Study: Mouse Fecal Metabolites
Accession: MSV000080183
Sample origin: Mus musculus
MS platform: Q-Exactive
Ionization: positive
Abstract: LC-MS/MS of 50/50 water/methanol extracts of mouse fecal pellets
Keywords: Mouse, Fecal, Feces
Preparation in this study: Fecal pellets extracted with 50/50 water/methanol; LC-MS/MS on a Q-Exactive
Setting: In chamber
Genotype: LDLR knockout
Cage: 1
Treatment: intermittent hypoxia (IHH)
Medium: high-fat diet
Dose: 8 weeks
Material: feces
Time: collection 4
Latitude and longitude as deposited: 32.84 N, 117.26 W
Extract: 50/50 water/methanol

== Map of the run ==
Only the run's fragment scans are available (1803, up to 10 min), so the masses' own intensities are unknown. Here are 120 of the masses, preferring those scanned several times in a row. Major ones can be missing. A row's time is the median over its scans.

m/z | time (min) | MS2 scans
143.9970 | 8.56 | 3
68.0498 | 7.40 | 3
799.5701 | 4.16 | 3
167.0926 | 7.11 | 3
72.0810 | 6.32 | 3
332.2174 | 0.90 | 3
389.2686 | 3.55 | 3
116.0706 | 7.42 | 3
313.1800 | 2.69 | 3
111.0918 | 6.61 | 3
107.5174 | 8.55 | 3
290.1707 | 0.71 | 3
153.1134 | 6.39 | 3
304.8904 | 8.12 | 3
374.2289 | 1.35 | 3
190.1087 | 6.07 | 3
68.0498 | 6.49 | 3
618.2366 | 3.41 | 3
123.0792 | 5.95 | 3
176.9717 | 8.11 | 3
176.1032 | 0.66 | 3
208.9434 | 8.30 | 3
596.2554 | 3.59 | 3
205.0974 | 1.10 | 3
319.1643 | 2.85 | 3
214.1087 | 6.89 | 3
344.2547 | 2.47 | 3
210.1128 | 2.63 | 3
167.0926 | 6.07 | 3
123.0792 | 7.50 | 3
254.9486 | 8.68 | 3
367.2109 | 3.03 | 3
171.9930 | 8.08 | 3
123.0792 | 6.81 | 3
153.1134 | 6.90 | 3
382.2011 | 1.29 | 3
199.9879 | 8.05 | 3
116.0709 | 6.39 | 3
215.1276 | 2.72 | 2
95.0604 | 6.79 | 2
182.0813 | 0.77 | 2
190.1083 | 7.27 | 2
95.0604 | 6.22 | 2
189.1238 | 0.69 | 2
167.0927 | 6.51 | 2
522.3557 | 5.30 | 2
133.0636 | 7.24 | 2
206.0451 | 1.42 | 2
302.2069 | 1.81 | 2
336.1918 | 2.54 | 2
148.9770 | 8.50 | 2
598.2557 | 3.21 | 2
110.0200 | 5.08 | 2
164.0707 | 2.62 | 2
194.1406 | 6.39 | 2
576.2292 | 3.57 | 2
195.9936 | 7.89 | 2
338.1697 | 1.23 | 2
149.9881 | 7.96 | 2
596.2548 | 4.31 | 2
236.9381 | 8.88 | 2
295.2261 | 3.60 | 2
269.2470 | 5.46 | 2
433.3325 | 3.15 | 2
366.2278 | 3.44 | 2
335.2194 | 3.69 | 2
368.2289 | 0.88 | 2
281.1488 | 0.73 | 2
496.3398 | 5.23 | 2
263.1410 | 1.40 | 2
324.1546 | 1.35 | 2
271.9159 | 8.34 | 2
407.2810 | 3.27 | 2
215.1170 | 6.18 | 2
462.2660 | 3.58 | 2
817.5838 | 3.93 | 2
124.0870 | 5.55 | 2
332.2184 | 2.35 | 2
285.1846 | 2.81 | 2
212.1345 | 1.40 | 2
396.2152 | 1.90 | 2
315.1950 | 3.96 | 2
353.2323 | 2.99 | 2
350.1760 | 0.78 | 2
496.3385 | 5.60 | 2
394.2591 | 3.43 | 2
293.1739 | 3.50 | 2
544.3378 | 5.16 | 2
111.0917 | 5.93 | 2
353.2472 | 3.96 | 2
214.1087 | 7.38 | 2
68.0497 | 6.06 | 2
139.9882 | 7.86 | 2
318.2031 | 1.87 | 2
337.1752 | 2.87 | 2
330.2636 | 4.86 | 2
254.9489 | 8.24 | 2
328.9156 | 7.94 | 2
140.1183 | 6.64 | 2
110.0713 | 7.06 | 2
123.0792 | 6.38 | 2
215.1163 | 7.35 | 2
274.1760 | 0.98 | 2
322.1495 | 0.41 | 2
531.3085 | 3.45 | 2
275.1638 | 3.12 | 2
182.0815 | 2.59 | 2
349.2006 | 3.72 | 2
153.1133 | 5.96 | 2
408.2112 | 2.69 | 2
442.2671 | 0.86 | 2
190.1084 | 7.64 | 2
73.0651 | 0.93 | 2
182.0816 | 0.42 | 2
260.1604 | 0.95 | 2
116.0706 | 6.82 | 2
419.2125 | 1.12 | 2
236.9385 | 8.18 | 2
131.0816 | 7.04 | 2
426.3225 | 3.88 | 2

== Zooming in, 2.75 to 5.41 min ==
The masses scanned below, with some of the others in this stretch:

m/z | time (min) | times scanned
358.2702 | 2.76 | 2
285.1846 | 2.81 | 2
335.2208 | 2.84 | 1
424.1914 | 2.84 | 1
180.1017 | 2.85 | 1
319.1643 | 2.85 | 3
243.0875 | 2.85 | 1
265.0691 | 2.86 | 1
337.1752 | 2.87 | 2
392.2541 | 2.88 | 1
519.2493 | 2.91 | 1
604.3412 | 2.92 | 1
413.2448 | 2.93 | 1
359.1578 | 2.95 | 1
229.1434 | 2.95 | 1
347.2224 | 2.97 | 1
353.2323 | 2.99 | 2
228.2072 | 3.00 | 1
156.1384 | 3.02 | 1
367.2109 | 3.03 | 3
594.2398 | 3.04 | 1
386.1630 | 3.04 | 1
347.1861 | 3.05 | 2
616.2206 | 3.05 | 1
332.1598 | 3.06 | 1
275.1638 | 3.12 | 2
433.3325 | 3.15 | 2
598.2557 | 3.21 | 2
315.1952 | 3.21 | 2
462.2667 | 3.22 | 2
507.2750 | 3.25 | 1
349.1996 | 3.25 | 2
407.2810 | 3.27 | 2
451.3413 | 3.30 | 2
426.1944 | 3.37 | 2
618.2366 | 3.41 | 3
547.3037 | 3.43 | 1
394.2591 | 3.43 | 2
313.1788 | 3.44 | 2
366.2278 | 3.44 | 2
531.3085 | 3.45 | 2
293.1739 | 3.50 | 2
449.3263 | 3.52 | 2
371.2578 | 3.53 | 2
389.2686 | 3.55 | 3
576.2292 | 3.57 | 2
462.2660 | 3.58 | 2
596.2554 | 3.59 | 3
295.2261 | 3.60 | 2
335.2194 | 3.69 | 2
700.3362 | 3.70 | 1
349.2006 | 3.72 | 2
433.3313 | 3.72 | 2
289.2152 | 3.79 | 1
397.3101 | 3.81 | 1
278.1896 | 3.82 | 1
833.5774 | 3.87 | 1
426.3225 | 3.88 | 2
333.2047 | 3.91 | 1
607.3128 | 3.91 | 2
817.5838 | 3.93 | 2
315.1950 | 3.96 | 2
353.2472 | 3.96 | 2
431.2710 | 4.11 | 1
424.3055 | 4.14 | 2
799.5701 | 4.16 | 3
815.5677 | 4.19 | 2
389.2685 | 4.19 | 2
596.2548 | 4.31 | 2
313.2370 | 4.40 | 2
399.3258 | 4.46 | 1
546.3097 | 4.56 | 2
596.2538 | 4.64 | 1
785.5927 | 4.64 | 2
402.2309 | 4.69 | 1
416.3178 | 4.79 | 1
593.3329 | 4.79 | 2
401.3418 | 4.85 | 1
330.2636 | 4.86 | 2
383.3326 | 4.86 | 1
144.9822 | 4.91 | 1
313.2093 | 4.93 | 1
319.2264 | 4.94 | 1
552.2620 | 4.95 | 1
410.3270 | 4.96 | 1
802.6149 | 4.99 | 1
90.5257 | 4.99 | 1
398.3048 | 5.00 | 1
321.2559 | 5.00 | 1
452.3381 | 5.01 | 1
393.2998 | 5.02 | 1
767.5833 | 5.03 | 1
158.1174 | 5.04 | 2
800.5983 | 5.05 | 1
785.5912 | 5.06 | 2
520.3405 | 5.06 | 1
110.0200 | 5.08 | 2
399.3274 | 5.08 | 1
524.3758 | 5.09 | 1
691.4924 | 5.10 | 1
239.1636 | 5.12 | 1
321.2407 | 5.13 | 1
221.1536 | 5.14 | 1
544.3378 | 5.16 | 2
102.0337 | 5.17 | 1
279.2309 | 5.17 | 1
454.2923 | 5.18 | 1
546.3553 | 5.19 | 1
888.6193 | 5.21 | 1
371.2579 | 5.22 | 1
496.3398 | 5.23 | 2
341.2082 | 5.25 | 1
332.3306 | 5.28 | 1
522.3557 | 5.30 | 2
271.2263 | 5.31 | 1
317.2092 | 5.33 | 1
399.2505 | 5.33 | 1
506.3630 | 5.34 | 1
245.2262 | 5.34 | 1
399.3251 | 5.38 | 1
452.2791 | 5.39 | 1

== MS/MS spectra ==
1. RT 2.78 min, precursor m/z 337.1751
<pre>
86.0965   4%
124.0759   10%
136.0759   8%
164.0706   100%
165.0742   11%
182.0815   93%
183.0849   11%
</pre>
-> Likely formula C17H24N2O5 ([M+H]+, ion C17H25N2O5+). This scan alone may not settle the call.
Peak formulas, by exact mass: 182.0815 = C9H12NO3+; 164.0706 = C9H10NO2+; 136.0759 = C8H10NO+; 124.0759 = C7H10NO+

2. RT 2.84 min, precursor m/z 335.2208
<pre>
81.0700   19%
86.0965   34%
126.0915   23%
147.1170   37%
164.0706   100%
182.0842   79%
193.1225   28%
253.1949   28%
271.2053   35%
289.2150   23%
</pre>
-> Mass differences fit CH2O2 to 289.2150, CH2O2 + H2O to 271.2053. By mass alone: 147.1170 C11H15+, 86.0965 C5H12N+, 81.0700 C6H9+. Often a marker: 86.0965 (leucine or isoleucine immonium); isomers are possible.

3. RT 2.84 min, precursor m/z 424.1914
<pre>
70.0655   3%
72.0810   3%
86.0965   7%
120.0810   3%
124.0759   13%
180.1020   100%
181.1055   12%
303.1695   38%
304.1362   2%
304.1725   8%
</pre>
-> By mass alone: 86.0965 C5H12N+. Candidate ion formulas, none certain: C16H30N3O10+, score 0.21.

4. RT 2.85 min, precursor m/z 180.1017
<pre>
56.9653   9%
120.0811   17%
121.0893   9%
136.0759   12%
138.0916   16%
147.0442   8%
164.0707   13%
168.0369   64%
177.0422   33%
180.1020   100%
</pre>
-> Ion formula C10H14NO2+; adduct and structure open. This scan alone may not settle the call.

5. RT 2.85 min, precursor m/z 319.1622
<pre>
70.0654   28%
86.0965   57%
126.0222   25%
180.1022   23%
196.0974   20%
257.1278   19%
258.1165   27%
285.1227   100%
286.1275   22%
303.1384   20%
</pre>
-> By mass alone: 86.0965 C5H12N+, 70.0654 C4H8N+. Often a marker: 86.0965 (leucine or isoleucine immonium), 70.0654 (proline immonium); isomers are possible.

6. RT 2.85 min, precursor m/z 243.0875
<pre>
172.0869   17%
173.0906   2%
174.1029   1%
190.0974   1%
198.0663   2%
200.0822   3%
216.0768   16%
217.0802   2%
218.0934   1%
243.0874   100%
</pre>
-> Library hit: lumichrome; C12H10N4O2; [M+H]+; Cc1cc2nc3[nH]c(=O)[nH]c(=O)c3nc2cc1C. Stereochemistry is not determined.
Peak formulas, by exact mass: 243.0874 = precursor; 216.0768 = C11H10N3O2+ (loss of HCN); 200.0822 = C11H10N3O+ (loss of HNCO); 198.0663 = C11H8N3O+ (loss of CH3NO); 172.0869 = C10H10N3+ (loss of C2HNO2)

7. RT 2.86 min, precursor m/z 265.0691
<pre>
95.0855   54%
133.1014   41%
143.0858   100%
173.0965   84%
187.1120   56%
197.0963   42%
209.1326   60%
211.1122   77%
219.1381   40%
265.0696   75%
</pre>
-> Elutes with scan 6, and the two masses fit one molecule, C12H10N4O2, as [M+H]+ there and [M+Na]+ here. That would make the ion C12H10N4NaO2+.

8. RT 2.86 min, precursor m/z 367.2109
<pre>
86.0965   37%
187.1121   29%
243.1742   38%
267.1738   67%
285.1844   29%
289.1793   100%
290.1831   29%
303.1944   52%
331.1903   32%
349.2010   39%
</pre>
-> Mass differences fit H2O to 349.2010, 2 H2O to 331.1903, CH2O2 + H2O to 303.1944. By mass alone: 86.0965 C5H12N+. Often a marker: 86.0965 (leucine or isoleucine immonium); isomers are possible.

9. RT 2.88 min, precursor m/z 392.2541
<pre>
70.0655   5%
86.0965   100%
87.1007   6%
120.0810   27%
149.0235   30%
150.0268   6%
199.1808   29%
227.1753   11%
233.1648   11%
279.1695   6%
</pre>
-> [M+H]+ of C21H33N3O4; a weak lead is Leu-Leu-Phe, CC(C)CC(N)C(=O)NC(CC(C)C)C(=O)NC(Cc1ccccc1)C(=O)O or something close to it.
Peak formulas, by exact mass: 279.1695 = C15H23N2O3+; 233.1648 = C14H21N2O+; 227.1753 = C12H23N2O2+; 199.1808 = C11H23N2O+; 149.0235 = C8H5O3+; 120.0810 = C8H10N+; 86.0965 = C5H12N+; 70.0655 = C4H8N+
Candidates for C21H33N3O4 [M+H]+, with the chance of each: Leu-Leu-Phe, CC(C)CC(N)C(=O)NC(CC(C)C)C(=O)NC(Cc1ccccc1)C(=O)O: 23%; Leu-Ile-Phe, CCC(C)C(NC(=O)C(N)CC(C)C)C(=O)NC(Cc1ccccc1)C(=O)O: 10%; Ile-Leu-Phe, CCC(C)C(N)C(=O)NC(CC(C)C)C(=O)NC(Cc1ccccc1)C(=O)O: 6%; Ile-Ile-Phe, CCC(C)C(N)C(=O)NC(C(=O)NC(Cc1ccccc1)C(=O)O)C(C)CC: 6%; not listed: 55%

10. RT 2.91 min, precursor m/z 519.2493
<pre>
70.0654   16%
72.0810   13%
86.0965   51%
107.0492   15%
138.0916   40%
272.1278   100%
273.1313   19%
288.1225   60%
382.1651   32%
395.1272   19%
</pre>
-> Best ion formula, uncertain: C30H35N2O6+.
Peak formulas, by exact mass: 382.1651 = C22H24NO5+; 288.1225 = C16H18NO4+; 272.1278 = C16H18NO3+; 138.0916 = C8H12NO+; 107.0492 = C7H7O+; 86.0965 = C5H12N+; 72.0810 = C4H10N+; 70.0654 = C4H8N+

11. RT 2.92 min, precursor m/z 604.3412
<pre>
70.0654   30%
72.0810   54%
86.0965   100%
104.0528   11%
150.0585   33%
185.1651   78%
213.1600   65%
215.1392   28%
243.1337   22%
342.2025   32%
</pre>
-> By mass alone: 86.0965 C5H12N+, 72.0810 C4H10N+, 70.0654 C4H8N+. Often a marker: 86.0965 (leucine or isoleucine immonium), 70.0654 (proline immonium); isomers are possible.

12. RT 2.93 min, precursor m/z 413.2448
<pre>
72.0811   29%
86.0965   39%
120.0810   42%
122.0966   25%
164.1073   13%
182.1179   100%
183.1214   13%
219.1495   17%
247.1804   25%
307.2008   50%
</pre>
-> Best ion formula, uncertain: C24H33N2O4+. This scan alone may not settle the call.
Peak formulas, by exact mass: 307.2008 = C17H27N2O3+; 247.1804 = C15H23N2O+; 219.1495 = C13H19N2O+; 182.1179 = C10H16NO2+; 164.1073 = C10H14NO+; 122.0966 = C8H12N+; 120.0810 = C8H10N+; 86.0965 = C5H12N+; 72.0811 = C4H10N+

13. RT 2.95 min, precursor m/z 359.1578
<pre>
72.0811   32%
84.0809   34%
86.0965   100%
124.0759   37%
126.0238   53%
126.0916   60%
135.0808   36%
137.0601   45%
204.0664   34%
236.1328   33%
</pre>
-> Comes out with scan 1, and the two masses fit one molecule, C17H24N2O5, as [M+H]+ there and [M+Na]+ here. Without that clue: By mass alone: 86.0965 C5H12N+, 84.0809 C5H10N+, 72.0811 C4H10N+. Often a marker: 86.0965 (leucine or isoleucine immonium), 84.0809 (lysine or pipecolate immonium); isomers are possible.

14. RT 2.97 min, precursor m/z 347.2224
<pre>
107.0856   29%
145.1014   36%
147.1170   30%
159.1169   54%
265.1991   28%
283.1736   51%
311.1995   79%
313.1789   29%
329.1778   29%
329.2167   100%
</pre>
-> Likely formula C21H30O4 ([M+H]+, ion C21H31O4+).
Peak formulas, by exact mass: 313.1789 = C20H25O3+; 311.1995 = C21H27O2+ (loss of 2 H2O); 159.1169 = C12H15+; 147.1170 = C11H15+; 145.1014 = C11H13+; 107.0856 = C8H11+

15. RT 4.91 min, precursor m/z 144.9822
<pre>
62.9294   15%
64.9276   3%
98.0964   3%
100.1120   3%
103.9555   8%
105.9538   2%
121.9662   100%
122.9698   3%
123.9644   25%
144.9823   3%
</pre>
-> Reads as inorganic or metal-containing ion.

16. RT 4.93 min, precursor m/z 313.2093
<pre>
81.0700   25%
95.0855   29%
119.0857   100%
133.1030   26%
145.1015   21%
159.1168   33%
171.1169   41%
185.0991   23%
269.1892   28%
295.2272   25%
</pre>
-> By mass alone: 95.0855 C7H11+, 81.0700 C6H9+.

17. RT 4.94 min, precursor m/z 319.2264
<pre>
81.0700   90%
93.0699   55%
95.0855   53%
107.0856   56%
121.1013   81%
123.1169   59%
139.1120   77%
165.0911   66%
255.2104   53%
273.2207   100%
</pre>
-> Likely formula C20H30O3 ([M+H]+, ion C20H31O3+). Class: Prenol lipids.
Peak formulas, by exact mass: 273.2207 = C19H29O+ (loss of CH2O2); 255.2104 = C19H27+ (loss of CH2O2 + H2O); 165.0911 = C10H13O2+; 139.1120 = C9H15O+; 123.1169 = C9H15+; 121.1013 = C9H13+; 107.0856 = C8H11+; 95.0855 = C7H11+; 93.0699 = C7H9+; 81.0700 = C6H9+
Candidates, with the chance of each: Steviol, C=C1CC23CCC4C(C)(C(=O)O)CCCC4(C)C2CCC1(O)C3 as [M+H]+: 10%; Isosteviol, CC12CCC3C(CCC4C(C)(C(=O)O)CCCC34C)(CC1=O)C2 as [M+H]+: 8%; C=C1CCC2C(C)(C(=O)O)CCCC2(C)C1CCC(=CCO)CO as [M+H-H2O]+: 6%; C=C1CCC2C(C)(C(=O)O)CCCC2(C)C1CCC1=CCOC1 as [M+H]+: 3%; not listed: 73%

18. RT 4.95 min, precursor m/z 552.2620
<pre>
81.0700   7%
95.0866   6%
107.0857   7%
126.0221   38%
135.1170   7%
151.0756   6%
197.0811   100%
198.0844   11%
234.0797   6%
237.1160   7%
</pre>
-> Best ion formula, uncertain: C24H42NO13+. The call may need more than this one scan.
Peak formulas, by exact mass: 197.0811 = C10H13O4+; 151.0756 = C9H11O2+; 135.1170 = C10H15+; 107.0857 = C8H11+; 95.0866 = C7H11+; 81.0700 = C6H9+

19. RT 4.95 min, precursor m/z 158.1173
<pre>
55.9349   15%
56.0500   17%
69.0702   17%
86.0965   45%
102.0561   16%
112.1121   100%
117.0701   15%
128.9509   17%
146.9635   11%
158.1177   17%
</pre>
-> Likely formula C8H15NO2 ([M+H]+, ion C8H16NO2+).
Peak formulas, by exact mass: 158.1177 = precursor; 112.1121 = C7H14N+ (loss of CH2O2); 102.0561 = C4H8NO2+ (loss of C4H8); 86.0965 = C5H12N+ (loss of C3H4O2); 69.0702 = C5H9+ (loss of C3H7NO2); 56.0500 = C3H6N+
Candidates for C8H15NO2 [M+H]+, with the chance of each: 2-methyl-4-(2-methylpropyl)-1,3-oxazolidin-5-one, CC(C)CC1NC(C)OC1=O: 9%; 2-(ethenylamino)-4-methylpentanoic acid, C=CNC(CC(C)C)C(=O)O: 5%; not listed: 86%

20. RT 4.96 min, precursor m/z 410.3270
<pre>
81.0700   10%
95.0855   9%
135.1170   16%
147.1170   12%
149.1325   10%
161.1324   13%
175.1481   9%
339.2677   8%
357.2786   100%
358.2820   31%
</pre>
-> Likely Deoxycholic acid, CC(CCC(=O)O)C1CCC2C3CCC4CC(O)CCC4(C)C3CC(O)C12C or a close isomer (C24H40O4, [M+NH4]+).
Peak formulas, by exact mass: 357.2786 = C24H37O2+ (loss of 2 H2O + NH3); 339.2677 = C24H35O+; 175.1481 = C13H19+; 161.1324 = C12H17+; 149.1325 = C11H17+; 147.1170 = C11H15+; 135.1170 = C10H15+; 95.0855 = C7H11+; 81.0700 = C6H9+
Candidates for C24H40O4 [M+NH4]+, with the chance of each: Deoxycholic acid, CC(CCC(=O)O)C1CCC2C3CCC4CC(O)CCC4(C)C3CC(O)C12C: 41%; Hyodeoxycholic acid, CC(CCC(=O)O)C1CCC2C3CC(O)C4CC(O)CCC4(C)C3CCC12C: 8%; ChenoDeoxyCholic acid, CC(CCC(=O)O)C1CCC2C3C(O)CC4CC(O)CCC4(C)C3CCC12C: 8%; CC(CCC(=O)O)C1CCC2C3CCC4CC(O)CCC4(C)C3C(O)CC12C: 4%; 11beta,12beta-Dihydroxy-5beta-cholan-24-oic Acid, CC(CCC(=O)O)C1CCC2C3CCC4CCCCC4(C)C3C(O)C(O)C12C: 4%; not listed: 35%

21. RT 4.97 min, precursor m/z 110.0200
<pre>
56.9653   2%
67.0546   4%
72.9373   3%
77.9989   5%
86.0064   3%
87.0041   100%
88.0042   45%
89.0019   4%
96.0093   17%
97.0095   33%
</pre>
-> Reads as inorganic or metal-containing ion. This scan alone may not settle the call.

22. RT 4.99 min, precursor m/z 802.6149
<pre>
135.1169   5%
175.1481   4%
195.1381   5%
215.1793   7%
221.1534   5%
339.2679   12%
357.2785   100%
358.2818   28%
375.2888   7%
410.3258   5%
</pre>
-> Elutes with scan 20, and together they fit one molecule, C24H40O4, as [M+NH4]+ there and [2M+NH4]+ here. The ion is then C48H84NO8+.
Peak formulas, by exact mass: 410.3258 = C24H44NO4+; 375.2888 = C24H39O3+; 357.2785 = C24H37O2+; 339.2679 = C24H35O+; 221.1534 = C14H21O2+; 215.1793 = C16H23+; 195.1381 = C12H19O2+; 175.1481 = C13H19+; 135.1169 = C10H15+

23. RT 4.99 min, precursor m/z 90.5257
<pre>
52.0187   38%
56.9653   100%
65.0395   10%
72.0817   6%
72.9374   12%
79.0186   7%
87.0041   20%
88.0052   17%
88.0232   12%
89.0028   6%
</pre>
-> No annotation.

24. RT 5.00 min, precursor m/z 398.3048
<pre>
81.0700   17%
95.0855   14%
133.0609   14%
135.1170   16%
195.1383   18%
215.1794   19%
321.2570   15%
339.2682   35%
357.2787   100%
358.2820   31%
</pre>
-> Best ion formula, uncertain: C26H40NO2+.
Peak formulas, by exact mass: 357.2787 = C24H37O2+ (loss of C2H3N); 339.2682 = C24H35O+ (loss of C2H5NO); 321.2570 = C24H33+ (loss of C2H7NO2); 215.1794 = C16H23+; 195.1383 = C12H19O2+; 135.1170 = C10H15+; 95.0855 = C7H11+; 81.0700 = C6H9+
Candidates for C26H43NO4 [M+H-2H2O]+, with the chance of each: CC(=O)NC1CC2CC(O)CCC2(C)C2CCC3(C)C(C(C)CCC(=O)O)CCC3C12: 10%; CC(=O)NC1CCC2(C)C(C1)CC(O)C1C2CCC2(C)C(C(C)CCC(=O)O)CCC12 (in silico): 7%; not listed: 83%

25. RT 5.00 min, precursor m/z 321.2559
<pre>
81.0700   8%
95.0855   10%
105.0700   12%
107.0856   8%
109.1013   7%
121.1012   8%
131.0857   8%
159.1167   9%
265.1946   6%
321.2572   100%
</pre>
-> Best ion formula, uncertain: C24H33+. The call may need more than this one scan.
Peak formulas, by exact mass: 321.2572 = precursor; 265.1946 = C20H25+ (loss of C4H8); 159.1167 = C12H15+; 131.0857 = C10H11+; 121.1012 = C9H13+; 109.1013 = C8H13+; 107.0856 = C8H11+; 105.0700 = C8H9+; 95.0855 = C7H11+; 81.0700 = C6H9+
Candidates for C24H36O2 [M+H-2H2O]+, with the chance of each: CC12CCC(O)CC1=CC(O)C1C2CCC2(C)C(C3=CCCC3)CCC12: 20%; CC#CC(C)(O)C1CCC2C3CC=C4CC(O)CCC4(C)C3CCC21C: 4%; CC12CCC(C3=CCCC3)CC1=CC(O)C1C2CCC2(C)C(O)CCC12: 4%; not listed: 72%

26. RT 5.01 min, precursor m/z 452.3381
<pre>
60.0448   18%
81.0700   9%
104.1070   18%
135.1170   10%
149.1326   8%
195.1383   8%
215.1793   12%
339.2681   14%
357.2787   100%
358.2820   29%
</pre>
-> Likely formula C26H42O5 ([M+NH4]+, ion C26H46NO5+). Class: Steroids and steroid derivatives.
Peak formulas, by exact mass: 357.2787 = C24H37O2+; 339.2681 = C24H35O+; 215.1793 = C16H23+; 195.1383 = C12H19O2+; 149.1326 = C11H17+; 135.1170 = C10H15+; 81.0700 = C6H9+
Candidates for C26H42O5 [M+NH4]+, with the chance of each: CC(=O)OC1CC2CC(O)CCC2(C)C2CCC3(C)C(C(C)CCC(=O)O)CCC3C12: 11%; CC(=O)OC1CCC2(C)C(CCC3C2CC(O)C2(C)C(C(C)CCC(=O)O)CCC32)C1: 10%; CC(=O)OC1CCC2(C)C(C1)CC(O)C1C2CCC2(C)C(C(C)CCC(=O)O)CCC12: 9%; CC(=O)OC1CC2C(CCC3CC(O)CCC32C)C2CCC(C(C)CCC(=O)O)C12C: 5%; not listed: 65%

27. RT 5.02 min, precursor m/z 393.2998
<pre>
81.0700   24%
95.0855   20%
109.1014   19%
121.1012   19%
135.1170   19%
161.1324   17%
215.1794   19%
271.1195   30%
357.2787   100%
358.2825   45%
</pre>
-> Elutes with scan 20, and the two masses fit one molecule, C24H40O4, as [M+NH4]+ there and [M+H]+ here. The ion is then C24H41O4+.
Peak formulas, by exact mass: 357.2787 = C24H37O2+ (loss of 2 H2O); 215.1794 = C16H23+; 161.1324 = C12H17+; 135.1170 = C10H15+; 121.1012 = C9H13+; 109.1014 = C8H13+; 95.0855 = C7H11+; 81.0700 = C6H9+
Candidates, with the chance of each: Hyodeoxycholic acid, CC(CCC(=O)O)C1CCC2C3CC(O)C4CC(O)CCC4(C)C3CCC12C as [M+H]+: 7%; 1beta,3alpha-Dihydroxy-5beta-cholan-24-oic Acid, CC(CCC(=O)O)C1CCC2C3CCC4CC(O)CC(O)C4(C)C3CCC12C as [M+H]+: 6%; Deoxycholic acid, CC(CCC(=O)O)C1CCC2C3CCC4CC(O)CCC4(C)C3CC(O)C12C as [M+H]+: 6%; CC(CCC(=O)O)C1CCC(C)C2C(O)CC3CC(O)CCC3(C)C2CC(O)C1 as [M+H-H2O]+: 6%; CC(CCC(=O)O)C1CCC2C3CCC4CC(O)CCC4(C)C3C(O)CC12C as [M+H]+: 5%; not listed: 70%

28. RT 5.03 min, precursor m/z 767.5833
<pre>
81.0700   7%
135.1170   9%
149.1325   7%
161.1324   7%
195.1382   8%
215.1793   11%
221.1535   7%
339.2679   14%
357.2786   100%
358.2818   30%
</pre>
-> Likely formula C48H78O7 ([M+H]+, ion C48H79O7+).
Peak formulas, by exact mass: 357.2786 = C24H37O2+; 339.2679 = C24H35O+; 221.1535 = C14H21O2+; 215.1793 = C16H23+; 195.1382 = C12H19O2+; 161.1324 = C12H17+; 149.1325 = C11H17+; 135.1170 = C10H15+; 81.0700 = C6H9+
Candidates for C48H78O7 [M+H]+, with the chance of each: CC(CCC(=O)OC1CCC2(C)C(C1)CC(O)C1C2CCC2(C)C(C(C)CCC(=O)O)CCC12)C1CCC2C3C(O)CC4CC(O)CCC4(C)C3CCC12C: 12%; CC(CCC(=O)OC1CCC2(C)C(CCC3C2CC(O)C2(C)C(C(C)CCC(=O)O)CCC32)C1)C1CCC2C3CCC4CC(O)CCC4(C)C3CC(O)C12C: 8%; CC(CCC(=O)O)C1CCC2C3C(O)CC4CC(OC(=O)CCC(C)C5CCC6C7CCC8CC(O)CCC8(C)C7CC(O)C56C)CCC4(C)C3CCC12C: 3%; CC(CCC(=O)OC1CCC2(C)C(C1)CC(O)C1C2CCC2(C)C(C(C)CCC(=O)O)CCC12)C1CCC2C3CC(O)C4CC(O)CCC4(C)C3CCC12C: 3%; CC(CCC(=O)OC1CC2CC(O)CCC2(C)C2CCC3(C)C(C(C)CCC(=O)O)CCC3C12)C1CCC2C3C(O)CC4CC(O)CCC4(C)C3CCC12C: 3%; not listed: 71%

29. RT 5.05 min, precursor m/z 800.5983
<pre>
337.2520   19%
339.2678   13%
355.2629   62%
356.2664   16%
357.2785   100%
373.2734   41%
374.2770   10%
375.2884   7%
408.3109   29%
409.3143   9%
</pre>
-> Best ion formula, uncertain: C48H82NO8+. This ion alone may not settle the call.
Peak formulas, by exact mass: 408.3109 = C24H42NO4+; 375.2884 = C24H39O3+; 373.2734 = C24H37O3+; 357.2785 = C24H37O2+; 355.2629 = C24H35O2+; 339.2678 = C24H35O+; 337.2520 = C24H33O+

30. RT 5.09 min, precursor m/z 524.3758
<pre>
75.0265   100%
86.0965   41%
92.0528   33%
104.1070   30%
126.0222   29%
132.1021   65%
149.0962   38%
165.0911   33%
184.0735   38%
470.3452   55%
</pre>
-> Mass differences fit 3 H2O to 470.3452. By mass alone: 104.1070 C5H14NO+, 86.0965 C5H12N+. Often a marker: 104.1070 (choline); isomers are possible. Candidate ion formulas, none certain: C30H54NO4S+, score 0.46.

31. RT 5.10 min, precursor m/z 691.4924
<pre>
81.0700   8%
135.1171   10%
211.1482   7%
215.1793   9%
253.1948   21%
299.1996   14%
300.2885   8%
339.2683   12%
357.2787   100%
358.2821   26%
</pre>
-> By mass alone: 135.1171 C10H15+, 81.0700 C6H9+.

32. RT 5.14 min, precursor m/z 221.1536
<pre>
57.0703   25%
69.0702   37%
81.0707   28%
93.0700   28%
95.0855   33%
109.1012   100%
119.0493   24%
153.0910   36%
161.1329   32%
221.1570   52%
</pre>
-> Mass differences fit C2H4O2 to 161.1329, C5H8 to 153.0910. By mass alone: 161.1329 C12H17+, 109.1012 C8H13+, 95.0855 C7H11+, 93.0700 C7H9+, 81.0707 C6H9+, 69.0702 C5H9+, 57.0703 C4H9+.

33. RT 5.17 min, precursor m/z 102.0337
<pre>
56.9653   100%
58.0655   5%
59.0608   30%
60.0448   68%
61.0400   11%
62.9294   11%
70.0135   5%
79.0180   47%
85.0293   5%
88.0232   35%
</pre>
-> Unassigned.

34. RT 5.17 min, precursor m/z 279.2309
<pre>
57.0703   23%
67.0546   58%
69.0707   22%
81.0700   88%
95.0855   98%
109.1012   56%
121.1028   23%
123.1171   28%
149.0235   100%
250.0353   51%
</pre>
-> Ion formula C18H31O2+; adduct and structure open. Class: Fatty Acyls.
Peak formulas, by exact mass: 123.1171 = C9H15+; 109.1012 = C8H13+; 95.0855 = C7H11+; 81.0700 = C6H9+; 69.0707 = C5H9+; 67.0546 = C5H7+; 57.0703 = C4H9+

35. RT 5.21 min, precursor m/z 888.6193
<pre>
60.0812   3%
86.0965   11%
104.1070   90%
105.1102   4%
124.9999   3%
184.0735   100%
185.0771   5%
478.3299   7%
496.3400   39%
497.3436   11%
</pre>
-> By mass alone: 104.1070 C5H14NO+, 86.0965 C5H12N+. Often a marker: 104.1070 (choline); isomers are possible.

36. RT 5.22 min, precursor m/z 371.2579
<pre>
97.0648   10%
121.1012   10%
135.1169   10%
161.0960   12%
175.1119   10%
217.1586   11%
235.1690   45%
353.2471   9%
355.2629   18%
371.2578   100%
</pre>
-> Likely 3-oxochola-4,6-dien-24-oate, CC(CCC(=O)O)C1CCC2C3C=CC4=CC(=O)CCC4(C)C3CCC12C (C24H34O3, [M+H]+).
Peak formulas, by exact mass: 371.2578 = precursor; 353.2471 = C24H33O2+ (loss of H2O); 235.1690 = C15H23O2+; 217.1586 = C15H21O+; 175.1119 = C12H15O+; 161.0960 = C11H13O+; 135.1169 = C10H15+; 121.1012 = C9H13+; 97.0648 = C6H9O+
Candidates for C24H34O3 [M+H]+, with the chance of each: 3-oxochola-4,6-dien-24-oate, CC(CCC(=O)O)C1CCC2C3C=CC4=CC(=O)CCC4(C)C3CCC12C: 86%; C=CCC1CC2=CC(=O)CCC2(C)C2CCC3(C)C(CC(=O)O)CCC3C12: 3%; not listed: 11%

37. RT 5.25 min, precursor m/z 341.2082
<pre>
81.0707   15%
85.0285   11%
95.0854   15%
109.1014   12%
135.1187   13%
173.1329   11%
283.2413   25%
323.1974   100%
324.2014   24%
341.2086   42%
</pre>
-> Likely formula C20H30O3 ([M+Na]+, ion C20H30NaO3+). This scan alone may not settle the call.
Peak formulas, by exact mass: 341.2086 = precursor; 323.1974 = C20H28NaO2+ (loss of H2O); 173.1329 = C13H17+; 109.1014 = C8H13+; 95.0854 = C7H11+; 85.0285 = C4H5O2+; 81.0707 = C6H9+

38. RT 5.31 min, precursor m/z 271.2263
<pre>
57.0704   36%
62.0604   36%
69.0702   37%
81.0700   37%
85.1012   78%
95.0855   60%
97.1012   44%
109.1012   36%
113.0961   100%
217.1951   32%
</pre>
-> Likely formula C16H30O3 ([M+H]+, ion C16H31O3+).
Peak formulas, by exact mass: 217.1951 = C16H25+ (loss of 3 H2O); 113.0961 = C7H13O+; 109.1012 = C8H13+; 97.1012 = C7H13+; 95.0855 = C7H11+; 85.1012 = C6H13+; 81.0700 = C6H9+; 69.0702 = C5H9+; 57.0704 = C4H9+

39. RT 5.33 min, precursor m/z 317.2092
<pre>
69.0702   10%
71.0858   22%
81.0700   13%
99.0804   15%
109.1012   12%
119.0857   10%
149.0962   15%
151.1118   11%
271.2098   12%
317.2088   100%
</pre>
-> Likely formula C18H30O3 ([M+Na]+, ion C18H30NaO3+).
Peak formulas, by exact mass: 317.2088 = precursor; 151.1118 = C10H15O+; 149.0962 = C10H13O+; 119.0857 = C9H11+; 109.1012 = C8H13+; 99.0804 = C6H11O+; 81.0700 = C6H9+; 71.0858 = C5H11+; 69.0702 = C5H9+

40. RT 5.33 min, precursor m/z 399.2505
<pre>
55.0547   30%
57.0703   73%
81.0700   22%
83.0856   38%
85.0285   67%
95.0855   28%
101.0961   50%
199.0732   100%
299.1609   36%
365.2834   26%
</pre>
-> Likely Tri(butoxyethyl)phosphate, CCCCOCCOP(=O)(OCCOCCCC)OCCOCCCC (C18H39O7P, [M+H]+).
Peak formulas, by exact mass: 299.1609 = C12H28O6P+; 199.0732 = C6H16O5P+; 101.0961 = C6H13O+; 95.0855 = C7H11+; 85.0285 = C4H5O2+; 83.0856 = C6H11+; 81.0700 = C6H9+; 57.0703 = C4H9+; 55.0547 = C4H7+
Candidates for C18H39O7P [M+H]+, with the chance of each: Tri(butoxyethyl)phosphate, CCCCOCCOP(=O)(OCCOCCCC)OCCOCCCC: 85%; not listed: 15%

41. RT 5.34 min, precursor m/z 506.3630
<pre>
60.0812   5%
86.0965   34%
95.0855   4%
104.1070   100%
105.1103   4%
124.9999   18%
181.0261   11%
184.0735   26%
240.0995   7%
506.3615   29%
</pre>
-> Likely the lipid LPC O-18:2 (C26H52NO6P, [M+H]+).
Peak formulas, by exact mass: 506.3615 = precursor; 240.0995 = C8H19NO5P+; 184.0735 = C5H15NO4P+; 181.0261 = C5H10O5P+; 124.9999 = C2H6O4P+; 104.1070 = C5H14NO+; 86.0965 = C5H12N+; 60.0812 = C3H10N+

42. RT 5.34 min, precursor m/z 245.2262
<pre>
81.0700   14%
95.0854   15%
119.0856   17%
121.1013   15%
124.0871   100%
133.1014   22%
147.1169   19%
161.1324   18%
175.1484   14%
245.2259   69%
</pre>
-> Ion formula C18H29+; adduct and structure open.
Peak formulas, by exact mass: 245.2259 = precursor; 175.1484 = C13H19+ (loss of C5H10); 161.1324 = C12H17+ (loss of C6H12); 147.1169 = C11H15+ (loss of C7H14); 133.1014 = C10H13+; 121.1013 = C9H13+; 119.0856 = C9H11+; 95.0854 = C7H11+; 81.0700 = C6H9+
Candidates for C18H30O [M+H-H2O]+, with the chance of each: octadeca-7,9,12,15-tetraen-6-ol, CCC=CCC=CCC=CC=CC(O)CCCCC: 5%; not listed: 95%

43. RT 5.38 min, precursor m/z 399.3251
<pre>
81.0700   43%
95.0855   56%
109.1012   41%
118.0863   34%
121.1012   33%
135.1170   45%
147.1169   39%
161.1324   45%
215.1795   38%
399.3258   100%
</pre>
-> Likely formula C27H46O4 ([M+H-2H2O]+, ion C27H43O2+).
Peak formulas, by exact mass: 399.3258 = precursor; 215.1795 = C16H23+; 161.1324 = C12H17+; 147.1169 = C11H15+; 135.1170 = C10H15+; 121.1012 = C9H13+; 109.1012 = C8H13+; 95.0855 = C7H11+; 81.0700 = C6H9+
Candidates, with the chance of each: 3beta,7beta-Dihydroxy-5beta-cholestan-26-oic acid, CC(CCCC(C)C1CCC2C3C(O)CC4CC(O)CCC4(C)C3CCC12C)C(=O)O as [M+H-2H2O]+: 21%; 3-hydroxy-5-cholestenoic acid, CC(CCCC(C)C1CCC2C3CC=C4CC(O)CCC4(C)C3CCC12C)C(=O)O as [M+H-H2O]+: 20%; not listed: 59%

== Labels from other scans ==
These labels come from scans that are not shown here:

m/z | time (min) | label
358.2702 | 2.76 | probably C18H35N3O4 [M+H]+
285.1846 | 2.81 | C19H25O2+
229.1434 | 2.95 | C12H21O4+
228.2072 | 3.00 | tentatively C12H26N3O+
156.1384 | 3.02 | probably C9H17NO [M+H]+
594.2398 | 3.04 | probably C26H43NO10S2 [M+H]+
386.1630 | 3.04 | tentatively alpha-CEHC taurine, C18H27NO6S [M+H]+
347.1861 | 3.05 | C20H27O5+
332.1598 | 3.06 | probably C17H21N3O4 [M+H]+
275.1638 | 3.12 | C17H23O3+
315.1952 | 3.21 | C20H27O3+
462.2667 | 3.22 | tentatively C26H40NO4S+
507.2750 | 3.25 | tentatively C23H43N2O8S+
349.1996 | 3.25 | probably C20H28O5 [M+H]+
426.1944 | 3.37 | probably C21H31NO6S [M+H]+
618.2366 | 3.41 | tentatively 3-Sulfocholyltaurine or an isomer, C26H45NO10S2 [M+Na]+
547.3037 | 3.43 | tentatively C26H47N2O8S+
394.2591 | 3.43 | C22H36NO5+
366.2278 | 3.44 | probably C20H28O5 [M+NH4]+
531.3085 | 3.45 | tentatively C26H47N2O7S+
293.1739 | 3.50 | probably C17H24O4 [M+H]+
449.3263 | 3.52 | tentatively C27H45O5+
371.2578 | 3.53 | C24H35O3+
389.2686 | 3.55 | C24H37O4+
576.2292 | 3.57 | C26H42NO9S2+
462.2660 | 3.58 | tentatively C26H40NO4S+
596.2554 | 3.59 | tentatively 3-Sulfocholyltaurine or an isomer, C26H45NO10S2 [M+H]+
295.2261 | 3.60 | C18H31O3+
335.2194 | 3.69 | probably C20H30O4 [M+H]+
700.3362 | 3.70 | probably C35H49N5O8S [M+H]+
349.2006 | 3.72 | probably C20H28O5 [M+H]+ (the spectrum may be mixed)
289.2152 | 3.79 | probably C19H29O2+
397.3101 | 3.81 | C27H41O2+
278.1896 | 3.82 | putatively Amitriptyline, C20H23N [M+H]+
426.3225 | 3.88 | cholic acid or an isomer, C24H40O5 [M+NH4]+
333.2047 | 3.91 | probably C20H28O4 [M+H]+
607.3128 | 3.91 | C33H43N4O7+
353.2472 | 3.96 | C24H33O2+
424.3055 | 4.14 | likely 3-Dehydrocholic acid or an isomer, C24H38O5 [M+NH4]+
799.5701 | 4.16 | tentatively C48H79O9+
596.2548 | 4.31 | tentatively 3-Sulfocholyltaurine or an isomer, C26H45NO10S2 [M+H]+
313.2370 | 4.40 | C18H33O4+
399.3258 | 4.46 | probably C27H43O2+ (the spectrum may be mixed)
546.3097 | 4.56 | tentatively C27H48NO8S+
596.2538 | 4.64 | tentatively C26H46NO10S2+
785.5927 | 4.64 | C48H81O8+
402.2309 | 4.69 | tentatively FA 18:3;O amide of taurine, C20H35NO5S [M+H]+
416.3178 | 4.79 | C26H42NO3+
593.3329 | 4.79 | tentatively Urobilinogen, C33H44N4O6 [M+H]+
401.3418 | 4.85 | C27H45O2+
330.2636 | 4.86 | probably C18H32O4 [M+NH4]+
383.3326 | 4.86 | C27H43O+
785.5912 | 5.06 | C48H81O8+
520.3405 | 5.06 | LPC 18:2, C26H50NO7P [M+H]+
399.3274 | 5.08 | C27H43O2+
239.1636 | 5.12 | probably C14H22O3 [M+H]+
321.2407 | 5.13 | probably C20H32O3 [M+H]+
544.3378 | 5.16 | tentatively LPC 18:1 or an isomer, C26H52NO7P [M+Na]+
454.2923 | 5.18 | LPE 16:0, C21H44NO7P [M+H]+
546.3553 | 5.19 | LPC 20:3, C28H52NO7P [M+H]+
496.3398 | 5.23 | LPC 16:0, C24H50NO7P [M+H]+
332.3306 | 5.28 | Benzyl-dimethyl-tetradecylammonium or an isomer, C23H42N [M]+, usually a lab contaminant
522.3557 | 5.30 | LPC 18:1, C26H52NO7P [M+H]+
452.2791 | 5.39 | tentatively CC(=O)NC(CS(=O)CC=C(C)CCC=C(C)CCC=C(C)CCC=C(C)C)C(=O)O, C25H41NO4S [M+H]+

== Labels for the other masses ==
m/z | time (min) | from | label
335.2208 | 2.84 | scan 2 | no label
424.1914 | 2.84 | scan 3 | no label
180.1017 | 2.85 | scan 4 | probably C10H14NO2+
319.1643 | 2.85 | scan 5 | no label
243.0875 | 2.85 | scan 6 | putatively lumichrome, C12H10N4O2 [M+H]+
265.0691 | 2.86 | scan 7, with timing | probably [M+Na]+ of the molecule that gives 243.0875 (putatively lumichrome)
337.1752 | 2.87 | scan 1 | probably C17H24N2O5 [M+H]+
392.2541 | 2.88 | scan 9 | tentatively Leu-Leu-Phe or an isomer, C21H33N3O4 [M+H]+
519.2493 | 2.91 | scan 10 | tentatively C30H35N2O6+
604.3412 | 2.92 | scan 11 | no label
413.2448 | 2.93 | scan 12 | tentatively C24H33N2O4+
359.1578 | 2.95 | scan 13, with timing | probably [M+Na]+ of the molecule that gives 337.1752 (C17H24N2O5)
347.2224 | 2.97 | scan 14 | probably C21H30O4 [M+H]+
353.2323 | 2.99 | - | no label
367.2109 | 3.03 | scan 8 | no label
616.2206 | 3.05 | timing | probably [M+Na]+ of the molecule that gives 594.2398 (C26H43NO10S2)
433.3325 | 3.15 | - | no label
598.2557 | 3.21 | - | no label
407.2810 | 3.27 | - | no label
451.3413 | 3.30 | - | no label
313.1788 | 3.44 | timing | probably [M+H-2H2O]+ of the molecule that gives 366.2278 (C20H28O5)
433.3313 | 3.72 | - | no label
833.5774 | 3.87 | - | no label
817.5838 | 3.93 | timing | probably [2M+H]+ of the molecule that gives 426.3225 (cholic acid or an isomer)
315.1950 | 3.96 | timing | probably [M+H-H2O]+ of the molecule that gives 333.2047 (C20H28O4)
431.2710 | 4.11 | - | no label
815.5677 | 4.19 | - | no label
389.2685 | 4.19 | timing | probably [M+H-H2O]+ of the molecule that gives 424.3055 (likely 3-Dehydrocholic acid or an isomer)
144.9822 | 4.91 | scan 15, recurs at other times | probably an inorganic or metal-containing ion (perhaps background, or a peak's tail)
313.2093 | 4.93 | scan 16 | no label
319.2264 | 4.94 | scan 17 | probably C20H30O3 [M+H]+
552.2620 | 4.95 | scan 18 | tentatively C24H42NO13+
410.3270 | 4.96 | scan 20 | likely Deoxycholic acid or an isomer, C24H40O4 [M+NH4]+
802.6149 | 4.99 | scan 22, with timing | probably [2M+NH4]+ of the molecule that gives 410.3270 (likely Deoxycholic acid or an isomer)
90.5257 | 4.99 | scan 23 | no label
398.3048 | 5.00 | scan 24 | tentatively C26H40NO2+
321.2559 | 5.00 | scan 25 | tentatively C24H33+
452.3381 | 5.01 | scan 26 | probably C26H42O5 [M+NH4]+
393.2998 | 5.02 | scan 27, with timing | probably [M+H]+ of the molecule that gives 410.3270 (likely Deoxycholic acid or an isomer)
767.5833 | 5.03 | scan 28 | probably C48H78O7 [M+H]+
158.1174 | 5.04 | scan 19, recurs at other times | probably C8H15NO2 [M+H]+ (perhaps background, or a peak's tail)
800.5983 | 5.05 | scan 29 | tentatively C48H82NO8+
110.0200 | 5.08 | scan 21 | probably an inorganic or metal-containing ion
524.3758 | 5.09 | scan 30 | no label
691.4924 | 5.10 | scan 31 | no label
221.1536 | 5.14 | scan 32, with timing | probably [M+H-H2O]+ of the molecule that gives 239.1636 (C14H22O3)
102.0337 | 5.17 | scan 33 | no label
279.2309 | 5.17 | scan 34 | C18H31O2+
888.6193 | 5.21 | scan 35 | no label
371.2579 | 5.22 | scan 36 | likely 3-oxochola-4,6-dien-24-oate, C24H34O3 [M+H]+
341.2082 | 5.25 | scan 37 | probably C20H30O3 [M+Na]+
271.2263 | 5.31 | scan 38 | probably C16H30O3 [M+H]+
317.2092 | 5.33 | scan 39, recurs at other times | probably C18H30O3 [M+Na]+ (perhaps background, or a peak's tail)
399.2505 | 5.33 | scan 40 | likely Tri(butoxyethyl)phosphate, C18H39O7P [M+H]+, usually a lab contaminant
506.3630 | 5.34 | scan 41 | likely LPC O-18:2, C26H52NO6P [M+H]+
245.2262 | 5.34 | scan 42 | C18H29+
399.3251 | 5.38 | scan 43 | probably C27H46O4 [M+H-2H2O]+

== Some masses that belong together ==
- At 2.85 min, 2 masses probably come from one molecule, putatively lumichrome (C12H10N4O2): 243.0875 [M+H]+ and 265.0691 [M+Na]+.
- At 2.87 min, 2 masses probably come from one molecule, C17H24N2O5: 337.1752 [M+H]+ and 359.1578 [M+Na]+.
- At 3.04 min, 2 masses probably come from one molecule, C26H43NO10S2: 594.2398 [M+H]+ and 616.2206 [M+Na]+.
- At 3.44 min, 2 masses probably come from one molecule, C20H28O5: 366.2278 [M+NH4]+ and 313.1788 [M+H-2H2O]+.
- At 3.88 min, 2 masses probably come from one molecule, cholic acid or an isomer (C24H40O5): 426.3225 [M+NH4]+ and 817.5838 [2M+H]+.
- At 3.91 min, 2 masses probably come from one molecule, C20H28O4: 333.2047 [M+H]+ and 315.1950 [M+H-H2O]+.
- At 4.14 min, 2 masses probably come from one molecule, likely 3-Dehydrocholic acid or an isomer (C24H38O5): 424.3055 [M+NH4]+ and 389.2685 [M+H-H2O]+.
- At 4.96 min, 3 masses probably come from one molecule, likely Deoxycholic acid or an isomer (C24H40O4): 410.3270 [M+NH4]+, 393.2998 [M+H]+ and 802.6149 [2M+NH4]+.
- At 5.12 min, 2 masses probably come from one molecule, C14H22O3: 239.1636 [M+H]+ and 221.1536 [M+H-H2O]+.